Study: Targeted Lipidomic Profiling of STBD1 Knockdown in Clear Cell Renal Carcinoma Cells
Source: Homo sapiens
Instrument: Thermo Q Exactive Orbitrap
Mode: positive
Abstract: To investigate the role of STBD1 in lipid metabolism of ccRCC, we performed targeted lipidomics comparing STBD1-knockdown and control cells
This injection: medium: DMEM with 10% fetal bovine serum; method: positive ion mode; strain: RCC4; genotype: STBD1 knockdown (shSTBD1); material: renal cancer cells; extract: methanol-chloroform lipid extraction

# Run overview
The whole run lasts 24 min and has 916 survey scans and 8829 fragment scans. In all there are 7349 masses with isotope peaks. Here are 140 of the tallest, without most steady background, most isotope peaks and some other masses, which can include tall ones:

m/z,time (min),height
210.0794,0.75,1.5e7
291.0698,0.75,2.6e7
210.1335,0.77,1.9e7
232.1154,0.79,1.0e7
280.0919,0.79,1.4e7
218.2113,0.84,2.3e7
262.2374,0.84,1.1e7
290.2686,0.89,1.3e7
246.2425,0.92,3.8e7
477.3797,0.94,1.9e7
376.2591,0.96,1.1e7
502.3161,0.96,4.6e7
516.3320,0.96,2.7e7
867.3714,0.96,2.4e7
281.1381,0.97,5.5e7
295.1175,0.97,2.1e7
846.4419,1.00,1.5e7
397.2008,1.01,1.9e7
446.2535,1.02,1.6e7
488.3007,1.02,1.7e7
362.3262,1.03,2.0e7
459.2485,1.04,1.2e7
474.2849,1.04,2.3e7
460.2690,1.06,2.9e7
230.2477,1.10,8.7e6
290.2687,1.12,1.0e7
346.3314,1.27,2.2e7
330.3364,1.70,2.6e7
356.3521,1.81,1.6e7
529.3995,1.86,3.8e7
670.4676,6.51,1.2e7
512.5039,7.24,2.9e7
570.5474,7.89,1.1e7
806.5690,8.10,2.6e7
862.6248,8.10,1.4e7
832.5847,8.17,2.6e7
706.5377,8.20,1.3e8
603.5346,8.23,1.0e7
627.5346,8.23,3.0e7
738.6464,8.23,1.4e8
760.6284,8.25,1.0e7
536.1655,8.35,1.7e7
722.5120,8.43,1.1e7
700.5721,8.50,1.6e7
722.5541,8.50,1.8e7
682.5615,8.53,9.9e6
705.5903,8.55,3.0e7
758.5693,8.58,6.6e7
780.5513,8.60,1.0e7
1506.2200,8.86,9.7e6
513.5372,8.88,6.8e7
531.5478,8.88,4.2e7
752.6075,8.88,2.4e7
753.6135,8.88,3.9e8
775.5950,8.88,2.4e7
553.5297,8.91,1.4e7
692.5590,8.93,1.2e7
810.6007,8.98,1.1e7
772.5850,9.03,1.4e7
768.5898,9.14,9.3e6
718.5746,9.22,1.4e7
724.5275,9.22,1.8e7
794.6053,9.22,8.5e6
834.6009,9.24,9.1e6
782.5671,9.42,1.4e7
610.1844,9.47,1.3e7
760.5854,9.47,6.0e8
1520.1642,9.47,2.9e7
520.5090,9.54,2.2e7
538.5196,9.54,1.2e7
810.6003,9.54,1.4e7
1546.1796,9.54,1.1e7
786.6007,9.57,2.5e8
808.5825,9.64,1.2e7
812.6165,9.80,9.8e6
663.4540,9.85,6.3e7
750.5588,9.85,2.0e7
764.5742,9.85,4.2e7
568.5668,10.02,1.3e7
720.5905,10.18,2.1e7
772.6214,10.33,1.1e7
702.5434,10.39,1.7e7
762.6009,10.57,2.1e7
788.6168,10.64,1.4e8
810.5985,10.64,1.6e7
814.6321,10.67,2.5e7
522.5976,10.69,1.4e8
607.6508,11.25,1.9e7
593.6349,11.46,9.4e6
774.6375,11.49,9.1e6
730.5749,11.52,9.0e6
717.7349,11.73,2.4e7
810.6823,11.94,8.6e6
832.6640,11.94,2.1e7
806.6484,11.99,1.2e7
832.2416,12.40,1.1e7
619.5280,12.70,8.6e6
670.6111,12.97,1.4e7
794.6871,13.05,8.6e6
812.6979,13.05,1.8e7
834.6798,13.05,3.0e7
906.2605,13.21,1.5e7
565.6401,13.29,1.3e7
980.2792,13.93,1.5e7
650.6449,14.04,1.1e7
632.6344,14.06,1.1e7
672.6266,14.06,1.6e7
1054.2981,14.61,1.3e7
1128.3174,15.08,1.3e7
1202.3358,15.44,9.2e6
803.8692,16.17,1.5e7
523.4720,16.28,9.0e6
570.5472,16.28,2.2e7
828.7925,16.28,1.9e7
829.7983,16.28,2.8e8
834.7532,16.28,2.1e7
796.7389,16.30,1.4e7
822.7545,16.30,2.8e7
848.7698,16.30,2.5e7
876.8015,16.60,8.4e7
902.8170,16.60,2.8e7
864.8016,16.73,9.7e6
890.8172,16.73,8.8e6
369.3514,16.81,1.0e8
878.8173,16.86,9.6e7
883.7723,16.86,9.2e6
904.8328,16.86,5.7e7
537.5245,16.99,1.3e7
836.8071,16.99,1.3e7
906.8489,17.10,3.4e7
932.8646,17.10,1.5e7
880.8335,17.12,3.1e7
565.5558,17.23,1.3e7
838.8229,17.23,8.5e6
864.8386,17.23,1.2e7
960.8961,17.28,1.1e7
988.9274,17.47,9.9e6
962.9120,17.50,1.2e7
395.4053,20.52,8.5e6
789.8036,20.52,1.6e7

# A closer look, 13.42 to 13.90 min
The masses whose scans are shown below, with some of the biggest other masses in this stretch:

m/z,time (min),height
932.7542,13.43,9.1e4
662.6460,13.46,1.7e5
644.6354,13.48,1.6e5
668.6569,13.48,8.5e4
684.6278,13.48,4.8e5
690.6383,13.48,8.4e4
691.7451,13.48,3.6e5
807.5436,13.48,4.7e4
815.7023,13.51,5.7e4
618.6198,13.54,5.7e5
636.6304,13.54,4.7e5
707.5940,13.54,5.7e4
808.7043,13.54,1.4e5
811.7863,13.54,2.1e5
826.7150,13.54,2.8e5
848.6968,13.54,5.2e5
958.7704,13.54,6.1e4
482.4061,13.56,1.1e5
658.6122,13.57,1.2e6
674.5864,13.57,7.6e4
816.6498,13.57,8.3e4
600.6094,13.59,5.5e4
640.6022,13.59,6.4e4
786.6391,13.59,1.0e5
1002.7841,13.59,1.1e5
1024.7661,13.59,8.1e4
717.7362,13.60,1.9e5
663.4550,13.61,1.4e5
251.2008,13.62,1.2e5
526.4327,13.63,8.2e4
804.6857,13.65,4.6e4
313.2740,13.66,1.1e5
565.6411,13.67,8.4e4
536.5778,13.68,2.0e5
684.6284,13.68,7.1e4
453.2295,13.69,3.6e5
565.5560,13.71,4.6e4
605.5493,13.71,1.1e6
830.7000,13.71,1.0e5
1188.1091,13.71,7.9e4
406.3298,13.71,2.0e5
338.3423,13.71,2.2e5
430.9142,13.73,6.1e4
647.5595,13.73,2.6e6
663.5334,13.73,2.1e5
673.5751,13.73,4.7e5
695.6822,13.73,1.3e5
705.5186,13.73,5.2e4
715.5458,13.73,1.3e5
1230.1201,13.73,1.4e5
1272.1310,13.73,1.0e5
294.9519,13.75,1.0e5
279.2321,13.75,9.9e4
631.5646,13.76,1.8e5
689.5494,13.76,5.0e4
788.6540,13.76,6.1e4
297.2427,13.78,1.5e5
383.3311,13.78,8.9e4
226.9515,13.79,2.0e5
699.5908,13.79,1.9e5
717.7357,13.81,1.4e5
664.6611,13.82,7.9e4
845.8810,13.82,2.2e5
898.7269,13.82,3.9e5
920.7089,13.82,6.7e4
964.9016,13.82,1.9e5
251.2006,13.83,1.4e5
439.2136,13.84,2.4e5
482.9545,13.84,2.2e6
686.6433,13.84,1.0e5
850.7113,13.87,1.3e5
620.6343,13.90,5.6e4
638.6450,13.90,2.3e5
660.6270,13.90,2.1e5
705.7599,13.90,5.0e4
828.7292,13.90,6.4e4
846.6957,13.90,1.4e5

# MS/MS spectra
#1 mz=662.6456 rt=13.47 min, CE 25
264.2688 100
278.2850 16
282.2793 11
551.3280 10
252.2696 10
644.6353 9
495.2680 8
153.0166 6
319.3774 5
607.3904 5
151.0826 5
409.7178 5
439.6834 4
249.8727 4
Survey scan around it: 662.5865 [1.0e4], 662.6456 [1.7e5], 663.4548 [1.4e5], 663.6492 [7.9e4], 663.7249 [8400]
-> Lipid: Cer 18:1;O2/25:1 (C43H83NO3, [M+H]+). Double-bond positions are not determined.
Peak formulas, by exact mass: m/z 252.2696 C17H34N+; m/z 278.2850 C19H36N+; m/z 644.6353 C43H82NO2+ loss of H2O

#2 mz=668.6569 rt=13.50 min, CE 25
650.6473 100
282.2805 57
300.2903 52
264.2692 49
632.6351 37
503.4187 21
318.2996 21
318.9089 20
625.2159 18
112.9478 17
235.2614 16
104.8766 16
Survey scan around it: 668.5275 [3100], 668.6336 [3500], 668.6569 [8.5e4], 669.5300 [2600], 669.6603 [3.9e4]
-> A weak lead: Cer 42:0;O3, C42H85NO4, [M+H]+. (p = 0.68).
Peak formulas, by exact mass: m/z 264.2692 C18H34N+; m/z 282.2805 C18H36NO+; m/z 300.2903 C18H38NO2+; m/z 650.6473 C42H84NO3+ loss of H2O

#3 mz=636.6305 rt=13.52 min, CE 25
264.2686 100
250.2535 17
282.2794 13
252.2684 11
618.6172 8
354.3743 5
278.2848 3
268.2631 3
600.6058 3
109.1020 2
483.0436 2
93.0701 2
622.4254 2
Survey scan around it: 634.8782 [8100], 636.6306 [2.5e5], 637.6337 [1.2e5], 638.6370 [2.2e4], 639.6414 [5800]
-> Lipid: Cer 18:1;O2/23:0 (C41H81NO3, [M+H]+). Double-bond positions are not determined.
Peak formulas, by exact mass: m/z 250.2535 C17H32N+; m/z 354.3743 C23H48NO+

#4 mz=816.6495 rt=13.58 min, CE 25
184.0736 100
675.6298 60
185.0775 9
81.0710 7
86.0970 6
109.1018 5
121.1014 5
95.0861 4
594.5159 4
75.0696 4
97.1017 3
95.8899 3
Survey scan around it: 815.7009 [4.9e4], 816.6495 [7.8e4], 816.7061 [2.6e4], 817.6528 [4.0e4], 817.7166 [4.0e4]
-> Precursor ion composition C46H91NO8P+; no structure assigned.
Peak formulas, by exact mass: m/z 81.0710 C6H9+; m/z 86.0970 C5H12N+; m/z 95.0861 C7H11+; m/z 109.1018 C8H13+; m/z 121.1014 C9H13+; m/z 184.0736 C5H15NO4P+

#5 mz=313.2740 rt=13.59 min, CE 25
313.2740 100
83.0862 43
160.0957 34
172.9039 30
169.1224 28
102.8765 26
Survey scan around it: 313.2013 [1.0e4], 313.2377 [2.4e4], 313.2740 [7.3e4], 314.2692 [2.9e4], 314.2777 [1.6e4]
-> Ion formula probably C19H37O3+.

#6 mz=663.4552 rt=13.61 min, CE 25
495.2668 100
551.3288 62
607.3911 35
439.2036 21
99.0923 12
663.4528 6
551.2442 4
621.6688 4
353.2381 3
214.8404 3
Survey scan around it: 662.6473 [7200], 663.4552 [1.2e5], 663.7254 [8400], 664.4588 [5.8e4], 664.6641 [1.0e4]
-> [M+H]+ of C42H63O4P, probably Tris(2,4-di-tert-butylphenyl)phosphate, CC(C)(C)c1ccc(OP(=O)(Oc2ccc(C(C)(C)C)cc2C(C)(C)C)Oc2ccc(C(C)(C)C)cc2C(C)(C)C)c(C(C)(C)C)c1.

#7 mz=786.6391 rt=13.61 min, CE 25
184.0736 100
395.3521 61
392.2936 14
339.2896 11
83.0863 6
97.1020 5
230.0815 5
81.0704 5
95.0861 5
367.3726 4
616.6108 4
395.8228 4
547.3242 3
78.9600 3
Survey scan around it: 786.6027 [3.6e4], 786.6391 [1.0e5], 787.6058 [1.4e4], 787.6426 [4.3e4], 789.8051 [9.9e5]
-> The ion is C45H89NO7P+. (p = 0.95). Class: Glycerophospholipids.
Peak formulas, by exact mass: m/z 81.0704 C6H9+; m/z 83.0863 C6H11+; m/z 95.0861 C7H11+; m/z 97.1020 C7H13+; m/z 184.0736 C5H15NO4P+; m/z 230.0815 C13H12NO3+; m/z 392.2936 C20H43NO4P+

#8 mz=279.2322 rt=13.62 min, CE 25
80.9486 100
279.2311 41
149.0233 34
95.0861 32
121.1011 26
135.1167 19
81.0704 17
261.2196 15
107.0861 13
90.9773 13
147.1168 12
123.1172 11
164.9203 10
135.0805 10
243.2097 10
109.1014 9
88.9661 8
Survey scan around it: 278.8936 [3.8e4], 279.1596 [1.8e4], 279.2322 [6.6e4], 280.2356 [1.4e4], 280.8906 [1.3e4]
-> The ion is C18H31O2+. This scan alone may not settle the call. The spectrum may be mixed.

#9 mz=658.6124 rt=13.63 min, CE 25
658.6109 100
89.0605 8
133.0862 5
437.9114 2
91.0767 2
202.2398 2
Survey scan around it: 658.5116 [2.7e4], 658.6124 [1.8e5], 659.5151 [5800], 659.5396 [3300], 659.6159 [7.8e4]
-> Elutes with scan 3, and together they fit one molecule, C41H81NO3, as [M+H]+ there and [M+Na]+ here. A weak lead: Cer 41:1;O2, C41H81NO3, [M+Na]+. Another ion of the same compound would help confirm this. (p = 0.59).
Peak formulas, by exact mass: m/z 91.0767 C4H11O2+; m/z 658.6109 C41H81NNaO3+ (precursor)

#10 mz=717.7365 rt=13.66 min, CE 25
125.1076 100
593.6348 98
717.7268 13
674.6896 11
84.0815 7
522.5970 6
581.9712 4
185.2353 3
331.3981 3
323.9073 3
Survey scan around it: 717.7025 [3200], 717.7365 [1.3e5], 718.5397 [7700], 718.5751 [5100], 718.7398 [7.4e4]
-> Fragments with one fitting formula: 125.1076 C7H13N2+, 84.0815 C5H10N+. No formula scored well. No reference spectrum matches.

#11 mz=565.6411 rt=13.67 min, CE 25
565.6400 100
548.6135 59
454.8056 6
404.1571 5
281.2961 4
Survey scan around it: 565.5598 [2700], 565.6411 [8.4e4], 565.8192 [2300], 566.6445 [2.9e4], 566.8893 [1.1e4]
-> Ion formula probably C38H81N2+. This scan alone may not settle the call.

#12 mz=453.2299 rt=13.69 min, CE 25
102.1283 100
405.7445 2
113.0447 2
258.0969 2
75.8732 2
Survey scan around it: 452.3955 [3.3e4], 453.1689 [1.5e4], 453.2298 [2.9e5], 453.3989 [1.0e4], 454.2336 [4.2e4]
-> Fragments with one fitting formula: 102.1283 C6H16N+. No formula scored well. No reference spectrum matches.

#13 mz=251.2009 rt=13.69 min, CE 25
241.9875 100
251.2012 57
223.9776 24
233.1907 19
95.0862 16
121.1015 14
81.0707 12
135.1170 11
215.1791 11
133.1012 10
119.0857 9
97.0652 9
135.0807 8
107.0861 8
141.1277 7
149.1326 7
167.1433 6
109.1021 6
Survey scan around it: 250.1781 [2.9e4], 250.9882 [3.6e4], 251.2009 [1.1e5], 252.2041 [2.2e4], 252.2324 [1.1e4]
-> The ion is C16H27O2+.

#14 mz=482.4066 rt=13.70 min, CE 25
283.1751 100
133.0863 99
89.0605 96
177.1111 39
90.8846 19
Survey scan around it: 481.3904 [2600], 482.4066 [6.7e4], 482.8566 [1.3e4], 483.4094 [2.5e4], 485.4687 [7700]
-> The ion is C25H56NO7+. (p = 1.00) Class: Organooxygen compounds.

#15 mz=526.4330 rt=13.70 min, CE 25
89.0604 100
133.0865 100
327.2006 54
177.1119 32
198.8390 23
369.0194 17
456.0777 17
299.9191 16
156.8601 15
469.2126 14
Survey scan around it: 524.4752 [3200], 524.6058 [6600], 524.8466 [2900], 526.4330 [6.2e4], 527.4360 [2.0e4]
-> C27H60NO8+; most likely C27H56O8 as [M+NH4]+. No structure assigned. (p = 0.89). Class: Organooxygen compounds. This scan alone may not settle the call.
Structure candidates for C27H56O8 [M+NH4]+, most likely first: CCCCCCCCCCCCCOCCOCCOCCOCCOCCOCCOCCO (0.24); CC(C)CCCCCCCCCCOCCOCCOCCOCCOCCOCCOCCO (0.06); CCCCCCCCCCCC(C)OCCOCCOCCOCCOCCOCCOCCO (in silico) (0.04); something else (0.66)

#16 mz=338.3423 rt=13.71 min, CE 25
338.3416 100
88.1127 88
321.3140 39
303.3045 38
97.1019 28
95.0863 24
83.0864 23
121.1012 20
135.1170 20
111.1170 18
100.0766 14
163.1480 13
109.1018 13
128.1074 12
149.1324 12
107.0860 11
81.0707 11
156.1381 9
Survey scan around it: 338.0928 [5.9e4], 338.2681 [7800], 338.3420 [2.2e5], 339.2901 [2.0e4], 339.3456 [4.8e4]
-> C22H44NO+; most likely C22H43NO as [M+H]+. No structure assigned. (p = 0.90). Class: Fatty Acyls.
Peak formulas, by exact mass: m/z 81.0707 C6H9+; m/z 83.0864 C6H11+; m/z 88.1127 C5H14N+; m/z 95.0863 C7H11+; m/z 97.1019 C7H13+; m/z 100.0766 C5H10NO+; m/z 107.0860 C8H11+; m/z 109.1018 C8H13+; m/z 111.1170 C8H15+; m/z 121.1012 C9H13+; m/z 128.1074 C7H14NO+; m/z 135.1170 C10H15+; m/z 149.1324 C11H17+; m/z 156.1381 C9H18NO+; m/z 163.1480 C12H19+; m/z 338.3416 C22H44NO+ (precursor)

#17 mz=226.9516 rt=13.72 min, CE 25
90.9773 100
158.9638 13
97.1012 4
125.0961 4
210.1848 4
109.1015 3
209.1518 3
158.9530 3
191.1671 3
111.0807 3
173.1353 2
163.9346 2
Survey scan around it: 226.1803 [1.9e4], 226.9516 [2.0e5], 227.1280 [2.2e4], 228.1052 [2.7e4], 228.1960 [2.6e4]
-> Reads as salt cluster ion. (p = 0.97)

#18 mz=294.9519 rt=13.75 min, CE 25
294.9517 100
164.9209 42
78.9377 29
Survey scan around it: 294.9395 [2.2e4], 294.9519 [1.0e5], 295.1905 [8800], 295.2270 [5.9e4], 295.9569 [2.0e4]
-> Reads as inorganic or metal-containing ion. This scan alone may not settle the call. (p = 0.78)

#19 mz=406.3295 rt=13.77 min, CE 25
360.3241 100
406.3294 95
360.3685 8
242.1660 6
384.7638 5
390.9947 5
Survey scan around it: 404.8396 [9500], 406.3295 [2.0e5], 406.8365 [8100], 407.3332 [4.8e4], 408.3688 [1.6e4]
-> Ion formula probably C23H45NNaO3+.

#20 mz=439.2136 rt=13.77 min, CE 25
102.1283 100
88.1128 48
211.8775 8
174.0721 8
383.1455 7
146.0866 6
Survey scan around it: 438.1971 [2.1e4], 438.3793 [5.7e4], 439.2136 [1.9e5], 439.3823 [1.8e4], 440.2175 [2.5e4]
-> Fragments with one fitting formula: 102.1283 C6H16N+, 88.1128 C5H14N+. No formula scored well. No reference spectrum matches.

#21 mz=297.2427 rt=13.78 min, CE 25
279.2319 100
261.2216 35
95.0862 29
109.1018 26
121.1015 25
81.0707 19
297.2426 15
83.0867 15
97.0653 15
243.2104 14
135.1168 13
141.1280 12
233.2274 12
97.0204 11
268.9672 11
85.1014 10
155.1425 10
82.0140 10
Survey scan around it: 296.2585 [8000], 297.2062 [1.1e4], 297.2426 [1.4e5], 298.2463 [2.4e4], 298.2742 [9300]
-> The ion is C18H33O3+. (p = 1.00).
Peak formulas, by exact mass: m/z 81.0707 C6H9+; m/z 83.0867 C6H11+; m/z 85.1014 C6H13+; m/z 95.0862 C7H11+; m/z 97.0653 C6H9O+; m/z 109.1018 C8H13+; m/z 121.1015 C9H13+; m/z 135.1168 C10H15+; m/z 141.1280 C9H17O+; m/z 233.2274 C17H29+ loss of CH2O2 + H2O; m/z 297.2426 C18H33O3+ (precursor)

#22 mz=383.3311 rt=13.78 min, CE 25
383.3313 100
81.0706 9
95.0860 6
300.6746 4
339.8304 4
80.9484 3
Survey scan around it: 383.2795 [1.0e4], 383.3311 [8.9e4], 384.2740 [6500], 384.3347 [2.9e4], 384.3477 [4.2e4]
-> Ion formula probably C27H43O+. (p = 0.89). Class: Steroids and steroid derivatives.
Structure candidates for C27H42O [M+H]+, most likely first: 3,5-cholestadien-7-one, CC(C)CCCC(C)C1CCC2C3C(=O)C=C4C=CCCC4(C)C3CCC12C (0.42); CC(C)CCCC(C)C1CCC2C3C(C=O)=C4C=CCCC4(C)C3CCC12C (0.08); CC(C)CCCC(C)C1CCC2C3C=CC4=CCCC(=O)C4(C)C3CCC12C (0.07); something else (0.43)
Peak formulas, by exact mass: m/z 81.0706 C6H9+; m/z 95.0860 C7H11+; m/z 383.3313 C27H43O+ (precursor)

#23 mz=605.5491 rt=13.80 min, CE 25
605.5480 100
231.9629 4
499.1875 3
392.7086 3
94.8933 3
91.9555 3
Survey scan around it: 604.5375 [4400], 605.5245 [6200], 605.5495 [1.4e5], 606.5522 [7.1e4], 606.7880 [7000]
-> Reads as inorganic or metal-containing ion. (p = 0.65)

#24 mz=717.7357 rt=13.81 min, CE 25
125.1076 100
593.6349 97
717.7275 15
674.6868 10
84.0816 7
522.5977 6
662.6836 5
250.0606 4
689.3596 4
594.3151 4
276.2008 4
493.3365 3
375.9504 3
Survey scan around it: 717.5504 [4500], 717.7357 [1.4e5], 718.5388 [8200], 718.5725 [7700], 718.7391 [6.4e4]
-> Fragments with one fitting formula: 125.1076 C7H13N2+, 84.0816 C5H10N+. No formula scored well. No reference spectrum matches.

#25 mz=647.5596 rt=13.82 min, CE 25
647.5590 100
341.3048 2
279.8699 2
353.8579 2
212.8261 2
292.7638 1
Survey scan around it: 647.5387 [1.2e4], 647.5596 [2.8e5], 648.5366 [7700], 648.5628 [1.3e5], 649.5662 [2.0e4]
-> Reads as inorganic or metal-containing ion. (p = 0.65)

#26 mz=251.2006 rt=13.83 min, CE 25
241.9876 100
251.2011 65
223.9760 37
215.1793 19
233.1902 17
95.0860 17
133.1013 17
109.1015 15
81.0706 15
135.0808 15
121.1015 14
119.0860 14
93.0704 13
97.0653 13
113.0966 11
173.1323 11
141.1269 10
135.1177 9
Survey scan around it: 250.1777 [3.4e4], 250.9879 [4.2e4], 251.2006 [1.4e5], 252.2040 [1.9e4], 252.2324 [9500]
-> The ion is C16H27O2+.

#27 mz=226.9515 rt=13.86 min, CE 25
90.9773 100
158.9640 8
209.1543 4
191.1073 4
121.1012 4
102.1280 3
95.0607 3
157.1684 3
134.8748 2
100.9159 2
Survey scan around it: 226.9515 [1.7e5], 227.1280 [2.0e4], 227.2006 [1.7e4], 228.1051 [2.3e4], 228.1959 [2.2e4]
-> Reads as salt cluster ion. (p = 0.97)

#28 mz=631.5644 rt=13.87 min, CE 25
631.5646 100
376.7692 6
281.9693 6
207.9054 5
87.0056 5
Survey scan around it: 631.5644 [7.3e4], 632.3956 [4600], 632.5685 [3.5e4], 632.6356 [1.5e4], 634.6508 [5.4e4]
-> Reads as inorganic or metal-containing ion. (p = 0.65)

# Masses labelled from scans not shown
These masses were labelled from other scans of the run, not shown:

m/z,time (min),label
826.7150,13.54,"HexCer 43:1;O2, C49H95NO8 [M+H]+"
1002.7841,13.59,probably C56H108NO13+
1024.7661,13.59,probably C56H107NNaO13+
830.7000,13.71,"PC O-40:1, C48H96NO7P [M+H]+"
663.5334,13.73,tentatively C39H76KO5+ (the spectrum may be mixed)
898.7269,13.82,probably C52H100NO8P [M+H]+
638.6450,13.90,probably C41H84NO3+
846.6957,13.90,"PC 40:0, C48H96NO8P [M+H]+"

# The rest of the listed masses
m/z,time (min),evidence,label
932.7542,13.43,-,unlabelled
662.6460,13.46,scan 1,"Cer 18:1;O2/25:1, C43H83NO3 [M+H]+"
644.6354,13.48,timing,probably [M+H-H2O]+ of the molecule that gives 662.6460 (Cer 18:1;O2/25:1)
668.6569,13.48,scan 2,"tentatively Cer 42:0;O3, C42H85NO4 [M+H]+"
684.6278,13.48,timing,probably [M+Na]+ of the molecule that gives 662.6460 (Cer 18:1;O2/25:1)
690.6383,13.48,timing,probably [M+Na]+ of the molecule that gives 668.6569 (tentatively Cer 42:0;O3)
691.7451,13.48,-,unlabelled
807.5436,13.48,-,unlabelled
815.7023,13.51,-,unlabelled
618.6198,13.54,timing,probably [M+H-H2O]+ of the molecule that gives 636.6304 (Cer 18:1;O2/23:0)
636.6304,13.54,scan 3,"Cer 18:1;O2/23:0, C41H81NO3 [M+H]+"
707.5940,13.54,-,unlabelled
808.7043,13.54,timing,probably [M+H-H2O]+ of the molecule that gives 826.7150 (HexCer 43:1;O2)
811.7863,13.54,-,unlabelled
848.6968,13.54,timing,probably [M+Na]+ of the molecule that gives 826.7150 (HexCer 43:1;O2)
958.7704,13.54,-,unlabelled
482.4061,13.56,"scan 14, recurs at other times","C25H56NO7+ (perhaps background, or a peak's tail)"
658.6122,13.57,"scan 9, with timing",probably [M+Na]+ of the molecule that gives 636.6304 (Cer 18:1;O2/23:0)
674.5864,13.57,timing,probably [M+K]+ of the molecule that gives 636.6304 (Cer 18:1;O2/23:0)
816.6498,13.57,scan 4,C46H91NO8P+
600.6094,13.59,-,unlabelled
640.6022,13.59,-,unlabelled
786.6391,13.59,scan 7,C45H89NO7P+
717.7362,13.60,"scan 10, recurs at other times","unlabelled (perhaps background, or a peak's tail)"
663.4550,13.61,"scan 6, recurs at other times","likely Tris(2,4-di-tert-butylphenyl)phosphate, C42H63O4P [M+H]+, usually a lab contaminant (perhaps background, or a peak's tail)"
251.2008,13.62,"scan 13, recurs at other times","probably C16H27O2+ (perhaps background, or a peak's tail)"
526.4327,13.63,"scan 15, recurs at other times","probably C27H56O8 [M+NH4]+ (perhaps background, or a peak's tail)"
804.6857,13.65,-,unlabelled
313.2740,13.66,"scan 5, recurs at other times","tentatively C19H37O3+ (perhaps background, or a peak's tail)"
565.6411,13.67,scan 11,tentatively C38H81N2+
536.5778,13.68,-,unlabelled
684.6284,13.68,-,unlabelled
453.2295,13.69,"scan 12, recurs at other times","unlabelled (perhaps background, or a peak's tail)"
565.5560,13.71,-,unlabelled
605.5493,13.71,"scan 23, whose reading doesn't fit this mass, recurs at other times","unlabelled (perhaps background, or a peak's tail)"
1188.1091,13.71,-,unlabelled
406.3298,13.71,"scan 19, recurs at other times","tentatively C23H45NNaO3+ (perhaps background, or a peak's tail)"
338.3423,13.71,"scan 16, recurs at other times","probably C22H43NO [M+H]+ (perhaps background, or a peak's tail)"
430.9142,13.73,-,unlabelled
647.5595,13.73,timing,probably [M+Na]+ of the molecule that gives 663.5334 (tentatively C39H76O5)
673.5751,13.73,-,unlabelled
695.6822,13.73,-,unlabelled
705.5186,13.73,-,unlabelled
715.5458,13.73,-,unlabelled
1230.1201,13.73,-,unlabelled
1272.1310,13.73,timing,probably [2M+Na]+ of the molecule that gives 663.5334 (tentatively C39H76O5)
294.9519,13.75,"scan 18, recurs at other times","probably an inorganic or metal-containing ion (perhaps background, or a peak's tail)"
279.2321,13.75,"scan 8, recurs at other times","probably C18H31O2+ (the spectrum may be mixed) (perhaps background, or a peak's tail)"
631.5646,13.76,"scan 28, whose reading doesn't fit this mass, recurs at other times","unlabelled (perhaps background, or a peak's tail)"
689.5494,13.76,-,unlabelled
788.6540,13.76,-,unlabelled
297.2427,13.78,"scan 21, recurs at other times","C18H33O3+ (perhaps background, or a peak's tail)"
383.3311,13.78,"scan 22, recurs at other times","tentatively C27H43O+ (perhaps background, or a peak's tail)"
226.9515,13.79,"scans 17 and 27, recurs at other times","probably a salt cluster ion (perhaps background, or a peak's tail)"
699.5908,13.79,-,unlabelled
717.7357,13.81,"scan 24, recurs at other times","unlabelled (perhaps background, or a peak's tail)"
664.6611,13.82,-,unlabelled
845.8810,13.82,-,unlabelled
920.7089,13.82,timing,probably [M+Na]+ of the molecule that gives 898.7269 (C52H100NO8P)
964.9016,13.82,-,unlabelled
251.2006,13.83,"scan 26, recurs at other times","probably C16H27O2+ (perhaps background, or a peak's tail)"
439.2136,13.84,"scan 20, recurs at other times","unlabelled (perhaps background, or a peak's tail)"
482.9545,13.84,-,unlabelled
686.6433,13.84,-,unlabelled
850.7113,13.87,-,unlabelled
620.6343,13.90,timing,probably [M+H-H2O]+ of the molecule that gives 638.6450 (C41H83NO3)
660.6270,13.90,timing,probably [M+Na]+ of the molecule that gives 638.6450 (C41H83NO3)
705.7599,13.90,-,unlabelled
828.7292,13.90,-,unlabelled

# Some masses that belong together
- At 13.46 min, 3 masses probably come from one molecule, Cer 18:1;O2/25:1 (C43H83NO3): 662.6460 [M+H]+, 684.6278 [M+Na]+ and 644.6354 [M+H-H2O]+.
- At 13.48 min, 2 masses probably come from one molecule, tentatively Cer 42:0;O3 (C42H85NO4): 668.6569 [M+H]+ and 690.6383 [M+Na]+.
- At 13.54 min, 4 masses probably come from one molecule, Cer 18:1;O2/23:0 (C41H81NO3): 636.6304 [M+H]+, 658.6122 [M+Na]+, 674.5864 [M+K]+ and 618.6198 [M+H-H2O]+.
- At 13.54 min, 3 masses probably come from one molecule, HexCer 43:1;O2 (C49H95NO8): 826.7150 [M+H]+, 848.6968 [M+Na]+ and 808.7043 [M+H-H2O]+.
- At 13.73 min, 3 masses probably come from one molecule, C39H76O5: 663.5334 [M+K]+, 647.5595 [M+Na]+ and 1272.1310 [2M+Na]+.
- At 13.82 min, 2 masses probably come from one molecule, C52H100NO8P: 898.7269 [M+H]+ and 920.7089 [M+Na]+.
- At 13.90 min, 3 masses probably come from one molecule, C41H83NO3: 638.6450 [M+H]+, 660.6270 [M+Na]+ and 620.6343 [M+H-H2O]+.